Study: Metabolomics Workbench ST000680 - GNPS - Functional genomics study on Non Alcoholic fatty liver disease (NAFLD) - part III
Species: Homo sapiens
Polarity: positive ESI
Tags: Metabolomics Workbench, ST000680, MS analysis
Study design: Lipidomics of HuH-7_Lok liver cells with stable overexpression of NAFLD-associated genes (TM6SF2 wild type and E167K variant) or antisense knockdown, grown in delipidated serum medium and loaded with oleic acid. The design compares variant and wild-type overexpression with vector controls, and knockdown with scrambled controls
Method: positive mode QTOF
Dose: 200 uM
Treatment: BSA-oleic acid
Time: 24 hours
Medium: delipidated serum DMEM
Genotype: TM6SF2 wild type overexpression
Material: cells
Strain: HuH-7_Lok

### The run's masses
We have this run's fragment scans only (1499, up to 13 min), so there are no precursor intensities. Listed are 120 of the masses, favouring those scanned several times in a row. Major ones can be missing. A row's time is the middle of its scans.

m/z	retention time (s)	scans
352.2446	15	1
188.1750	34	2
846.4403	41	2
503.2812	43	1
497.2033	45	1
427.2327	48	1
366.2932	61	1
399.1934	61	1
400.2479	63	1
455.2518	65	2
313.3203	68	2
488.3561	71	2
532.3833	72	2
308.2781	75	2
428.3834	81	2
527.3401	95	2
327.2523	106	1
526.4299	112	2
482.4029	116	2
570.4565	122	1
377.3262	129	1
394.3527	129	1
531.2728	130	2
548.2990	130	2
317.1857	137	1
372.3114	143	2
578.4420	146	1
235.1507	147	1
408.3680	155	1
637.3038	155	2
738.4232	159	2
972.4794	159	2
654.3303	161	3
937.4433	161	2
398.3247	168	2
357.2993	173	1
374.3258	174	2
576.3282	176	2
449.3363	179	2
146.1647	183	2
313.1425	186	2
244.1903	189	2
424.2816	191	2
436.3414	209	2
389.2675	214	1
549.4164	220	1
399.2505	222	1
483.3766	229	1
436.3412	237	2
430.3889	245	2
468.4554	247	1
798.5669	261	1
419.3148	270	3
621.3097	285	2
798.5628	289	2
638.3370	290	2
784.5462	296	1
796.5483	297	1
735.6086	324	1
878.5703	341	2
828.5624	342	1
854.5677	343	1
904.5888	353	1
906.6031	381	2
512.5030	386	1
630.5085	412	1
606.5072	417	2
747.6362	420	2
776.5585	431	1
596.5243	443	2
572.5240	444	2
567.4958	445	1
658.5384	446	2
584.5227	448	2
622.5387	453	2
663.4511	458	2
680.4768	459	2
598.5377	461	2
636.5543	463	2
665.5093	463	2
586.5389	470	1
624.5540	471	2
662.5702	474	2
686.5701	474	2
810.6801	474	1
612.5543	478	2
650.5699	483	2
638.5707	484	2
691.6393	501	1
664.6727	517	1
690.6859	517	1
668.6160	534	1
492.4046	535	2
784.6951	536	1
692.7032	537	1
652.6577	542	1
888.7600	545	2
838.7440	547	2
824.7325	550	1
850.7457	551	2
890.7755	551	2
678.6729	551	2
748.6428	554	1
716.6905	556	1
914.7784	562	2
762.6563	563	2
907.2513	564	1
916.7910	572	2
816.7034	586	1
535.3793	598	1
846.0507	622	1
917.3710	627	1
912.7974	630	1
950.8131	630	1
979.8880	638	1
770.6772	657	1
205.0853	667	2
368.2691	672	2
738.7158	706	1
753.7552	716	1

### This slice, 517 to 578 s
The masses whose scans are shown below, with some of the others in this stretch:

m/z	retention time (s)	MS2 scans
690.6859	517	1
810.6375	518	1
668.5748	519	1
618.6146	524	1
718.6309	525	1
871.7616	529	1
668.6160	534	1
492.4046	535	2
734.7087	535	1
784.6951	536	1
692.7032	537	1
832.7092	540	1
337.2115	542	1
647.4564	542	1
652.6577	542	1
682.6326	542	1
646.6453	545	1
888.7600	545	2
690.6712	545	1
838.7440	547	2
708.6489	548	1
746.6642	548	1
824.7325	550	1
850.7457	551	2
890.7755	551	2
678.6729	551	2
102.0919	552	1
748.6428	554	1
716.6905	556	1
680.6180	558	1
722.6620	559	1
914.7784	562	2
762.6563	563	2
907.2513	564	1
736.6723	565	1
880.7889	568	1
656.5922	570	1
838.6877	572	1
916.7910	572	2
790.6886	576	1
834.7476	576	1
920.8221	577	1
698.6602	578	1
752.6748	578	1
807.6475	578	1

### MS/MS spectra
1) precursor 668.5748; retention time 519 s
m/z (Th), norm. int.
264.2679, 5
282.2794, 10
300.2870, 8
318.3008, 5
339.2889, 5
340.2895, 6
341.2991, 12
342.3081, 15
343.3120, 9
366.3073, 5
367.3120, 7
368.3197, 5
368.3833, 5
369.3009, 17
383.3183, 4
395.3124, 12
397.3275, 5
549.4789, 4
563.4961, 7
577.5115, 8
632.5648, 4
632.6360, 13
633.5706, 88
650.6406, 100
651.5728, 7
Ion formula probably C40H78NO6+. The call may need more than this one scan.

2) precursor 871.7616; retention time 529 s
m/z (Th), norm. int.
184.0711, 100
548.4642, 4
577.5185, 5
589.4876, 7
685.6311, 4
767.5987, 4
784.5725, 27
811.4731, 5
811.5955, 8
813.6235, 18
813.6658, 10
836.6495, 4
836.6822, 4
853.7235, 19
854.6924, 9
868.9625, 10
Ion formula probably C51H104N2O6P+.

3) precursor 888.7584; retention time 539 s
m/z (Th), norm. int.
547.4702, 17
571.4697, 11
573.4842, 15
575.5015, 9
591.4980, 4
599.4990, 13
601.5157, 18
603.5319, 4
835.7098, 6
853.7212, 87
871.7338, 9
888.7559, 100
Precursor loses NH3 to 871.7338, H2O + NH3 to 853.7212.

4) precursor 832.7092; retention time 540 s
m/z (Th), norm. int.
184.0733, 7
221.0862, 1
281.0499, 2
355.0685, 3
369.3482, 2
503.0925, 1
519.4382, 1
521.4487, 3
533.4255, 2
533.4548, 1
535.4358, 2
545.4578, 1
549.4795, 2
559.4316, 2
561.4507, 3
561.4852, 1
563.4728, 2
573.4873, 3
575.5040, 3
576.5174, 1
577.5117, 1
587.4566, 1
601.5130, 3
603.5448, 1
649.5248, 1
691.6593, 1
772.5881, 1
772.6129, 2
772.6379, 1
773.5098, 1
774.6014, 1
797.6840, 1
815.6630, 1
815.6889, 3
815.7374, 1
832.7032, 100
Lipid: PC O-40:0 (C48H98NO7P, [M+H]+).
Peak formulas, by exact mass: 815.6889 C48H96O7P+ (loss of NH3); 691.6593 C45H87O4+; 603.5448 C36H76O4P+; 184.0733 C5H15NO4P+

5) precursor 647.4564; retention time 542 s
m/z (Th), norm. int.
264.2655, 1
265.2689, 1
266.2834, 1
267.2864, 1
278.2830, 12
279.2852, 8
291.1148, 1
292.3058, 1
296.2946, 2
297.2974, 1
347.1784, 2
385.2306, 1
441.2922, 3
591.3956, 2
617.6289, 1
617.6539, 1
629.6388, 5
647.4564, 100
Ion formula probably C42H64O3P+.

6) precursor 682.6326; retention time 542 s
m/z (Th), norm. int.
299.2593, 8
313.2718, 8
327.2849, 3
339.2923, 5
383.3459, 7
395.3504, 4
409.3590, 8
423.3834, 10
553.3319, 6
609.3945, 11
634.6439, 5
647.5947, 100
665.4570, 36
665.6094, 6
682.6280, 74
Ion formula probably C42H84NO5+.
Peak formulas, by exact mass: 682.6280 precursor; 665.6094 C42H81O5+ (loss of NH3); 647.5947 C42H79O4+ (loss of H2O + NH3); 423.3834 C27H51O3+; 313.2718 C19H37O3+; 299.2593 C18H35O3+

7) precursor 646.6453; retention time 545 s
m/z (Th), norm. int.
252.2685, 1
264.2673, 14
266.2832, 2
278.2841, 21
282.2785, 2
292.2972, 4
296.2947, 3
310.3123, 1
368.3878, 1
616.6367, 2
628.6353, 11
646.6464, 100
Composition C43H84NO2+; not identified further. Confidence 0.99. Class: Sphingolipids.
Peak formulas, by exact mass: 646.6464 precursor; 628.6353 C43H82NO+ (loss of H2O); 616.6367 C42H82NO+ (loss of CH2O); 296.2947 C19H38NO+; 282.2785 C18H36NO+; 278.2841 C19H36N+; 266.2832 C18H36N+; 264.2673 C18H34N+; 252.2685 C17H34N+

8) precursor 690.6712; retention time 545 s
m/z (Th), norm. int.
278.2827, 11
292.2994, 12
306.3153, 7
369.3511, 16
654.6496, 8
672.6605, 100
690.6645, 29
Likely formula C45H87NO3 ([M+H]+, ion C45H88NO3+). Confidence 0.97. Class: Sphingolipids.
Peak formulas, by exact mass: 672.6605 C45H86NO2+ (loss of H2O); 654.6496 C45H84NO+ (loss of 2 H2O); 369.3511 C27H45+; 306.3153 C21H40N+; 292.2994 C20H38N+; 278.2827 C19H36N+

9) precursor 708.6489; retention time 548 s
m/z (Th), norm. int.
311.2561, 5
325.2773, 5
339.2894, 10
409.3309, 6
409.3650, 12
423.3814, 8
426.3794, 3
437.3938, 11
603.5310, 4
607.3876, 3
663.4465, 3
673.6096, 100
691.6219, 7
Ion formula probably C44H86NO5+.
Peak formulas, by exact mass: 691.6219 C44H83O5+ (loss of NH3); 673.6096 C44H81O4+ (loss of H2O + NH3); 423.3814 C27H51O3+; 409.3650 C26H49O3+; 409.3309 C25H45O4+; 339.2894 C21H39O3+; 311.2561 C19H35O3+

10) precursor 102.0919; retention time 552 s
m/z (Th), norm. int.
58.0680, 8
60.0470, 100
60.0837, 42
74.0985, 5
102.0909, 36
Ion formula probably C5H12NO+.

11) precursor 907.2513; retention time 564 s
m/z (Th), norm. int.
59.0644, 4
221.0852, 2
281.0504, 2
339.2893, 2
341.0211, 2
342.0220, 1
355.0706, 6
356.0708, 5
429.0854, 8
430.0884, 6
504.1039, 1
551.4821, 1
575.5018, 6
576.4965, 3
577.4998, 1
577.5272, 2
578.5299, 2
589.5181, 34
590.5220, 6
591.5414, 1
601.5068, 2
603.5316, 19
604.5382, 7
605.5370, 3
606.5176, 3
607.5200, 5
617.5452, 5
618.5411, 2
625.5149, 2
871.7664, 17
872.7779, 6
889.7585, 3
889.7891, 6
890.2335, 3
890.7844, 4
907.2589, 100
Likely siloxane background ion. A better scan would help confirm this. Confidence 0.92.

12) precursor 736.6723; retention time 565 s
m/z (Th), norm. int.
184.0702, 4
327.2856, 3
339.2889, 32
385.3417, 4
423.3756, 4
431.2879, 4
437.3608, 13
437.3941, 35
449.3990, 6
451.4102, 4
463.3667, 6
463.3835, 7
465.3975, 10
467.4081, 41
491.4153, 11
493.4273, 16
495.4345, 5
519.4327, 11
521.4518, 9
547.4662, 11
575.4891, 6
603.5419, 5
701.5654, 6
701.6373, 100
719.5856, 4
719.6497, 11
Precursor loses NH3 to 719.6497, H2O + NH3 to 701.6373.

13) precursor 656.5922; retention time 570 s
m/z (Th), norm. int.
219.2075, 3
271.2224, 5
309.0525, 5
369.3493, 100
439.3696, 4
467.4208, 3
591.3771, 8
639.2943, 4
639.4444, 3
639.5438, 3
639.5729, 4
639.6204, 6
Formula candidates: C43H78NO3+, score 0.78. The first would be C43H77NO3 as [M+H]+. Under C43H78NO3+: fragments: 639.5729 C43H75O3+, 369.3493 C27H45+.

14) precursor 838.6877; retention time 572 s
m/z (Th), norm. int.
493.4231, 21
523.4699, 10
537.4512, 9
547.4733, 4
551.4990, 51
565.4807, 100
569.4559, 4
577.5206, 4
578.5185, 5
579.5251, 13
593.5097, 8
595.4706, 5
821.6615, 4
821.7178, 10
Likely formula C53H88O6 ([M+NH4]+, ion C53H92NO6+). Confidence 0.98. Class: Glycerolipids.
Peak formulas, by exact mass: 595.4706 C39H63O4+; 593.5097 C37H69O5+; 577.5206 C37H69O4+; 569.4559 C37H61O4+; 565.4807 C35H65O5+; 551.4990 C35H67O4+; 547.4733 C35H63O4+; 537.4512 C33H61O5+; 523.4699 C33H63O4+; 493.4231 C31H57O4+

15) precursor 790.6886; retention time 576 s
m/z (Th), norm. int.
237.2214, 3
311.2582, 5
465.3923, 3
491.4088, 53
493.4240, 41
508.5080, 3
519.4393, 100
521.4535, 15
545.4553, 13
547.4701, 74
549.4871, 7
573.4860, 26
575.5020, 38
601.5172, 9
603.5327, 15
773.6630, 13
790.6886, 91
[M+NH4]+ of TG 46:3, C49H88O6 (rule-based lipid annotation).
Peak formulas, by exact mass: 790.6886 precursor; 773.6630 C49H89O6+ (loss of NH3); 603.5327 C39H71O4+ (loss of C10H21NO2); 601.5172 C39H69O4+ (loss of C10H23NO2); 575.5020 C37H67O4+; 573.4860 C37H65O4+; 549.4871 C35H65O4+; 547.4701 C35H63O4+; 545.4553 C35H61O4+; 521.4535 C33H61O4+; 519.4393 C33H59O4+; 493.4240 C31H57O4+; 491.4088 C31H55O4+; 311.2582 C19H35O3+

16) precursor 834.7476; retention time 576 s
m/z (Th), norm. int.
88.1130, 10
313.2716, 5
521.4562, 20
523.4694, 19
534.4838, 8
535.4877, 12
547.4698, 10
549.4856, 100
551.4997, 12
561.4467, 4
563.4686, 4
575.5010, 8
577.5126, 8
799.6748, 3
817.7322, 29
Lipid: TG 49:2 (C52H96O6, [M+NH4]+).
Peak formulas, by exact mass: 817.7322 C52H97O6+ (loss of NH3); 575.5010 C37H67O4+; 563.4686 C35H63O5+; 551.4997 C35H67O4+; 549.4856 C35H65O4+; 547.4698 C35H63O4+; 534.4838 C34H64NO3+; 523.4694 C33H63O4+; 521.4562 C33H61O4+; 313.2716 C19H37O3+; 88.1130 C5H14N+

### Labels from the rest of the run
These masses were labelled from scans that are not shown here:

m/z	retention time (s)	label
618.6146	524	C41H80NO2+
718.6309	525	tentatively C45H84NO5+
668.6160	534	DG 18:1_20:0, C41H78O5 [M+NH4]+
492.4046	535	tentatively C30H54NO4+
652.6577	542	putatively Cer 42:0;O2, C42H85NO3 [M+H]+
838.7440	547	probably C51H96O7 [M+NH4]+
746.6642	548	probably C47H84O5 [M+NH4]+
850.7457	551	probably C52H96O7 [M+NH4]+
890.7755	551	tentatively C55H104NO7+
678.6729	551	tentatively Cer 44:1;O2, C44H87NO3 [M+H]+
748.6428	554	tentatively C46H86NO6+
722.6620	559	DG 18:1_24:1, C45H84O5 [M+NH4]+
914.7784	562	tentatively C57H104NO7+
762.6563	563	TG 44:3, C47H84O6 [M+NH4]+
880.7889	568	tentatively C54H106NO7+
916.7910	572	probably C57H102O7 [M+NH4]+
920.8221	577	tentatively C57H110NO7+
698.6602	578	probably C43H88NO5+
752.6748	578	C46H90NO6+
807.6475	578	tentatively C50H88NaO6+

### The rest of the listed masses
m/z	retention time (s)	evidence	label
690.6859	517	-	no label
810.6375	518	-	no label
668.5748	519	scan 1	tentatively C40H78NO6+
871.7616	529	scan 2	tentatively C51H104N2O6P+
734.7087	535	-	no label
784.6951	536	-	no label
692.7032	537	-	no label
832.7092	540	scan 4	PC O-40:0, C48H98NO7P [M+H]+
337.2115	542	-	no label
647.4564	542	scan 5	tentatively C42H64O3P+
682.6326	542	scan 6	tentatively C42H84NO5+
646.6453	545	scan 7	C43H84NO2+
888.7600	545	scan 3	no label
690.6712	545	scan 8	probably C45H87NO3 [M+H]+
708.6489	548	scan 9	tentatively C44H86NO5+
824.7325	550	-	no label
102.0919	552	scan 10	tentatively C5H12NO+
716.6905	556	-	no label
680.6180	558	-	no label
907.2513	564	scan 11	probably a siloxane background ion
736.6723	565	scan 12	no label
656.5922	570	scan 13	no label
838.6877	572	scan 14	probably C53H88O6 [M+NH4]+
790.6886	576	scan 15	TG 46:3, C49H88O6 [M+NH4]+
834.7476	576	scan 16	TG 49:2, C52H96O6 [M+NH4]+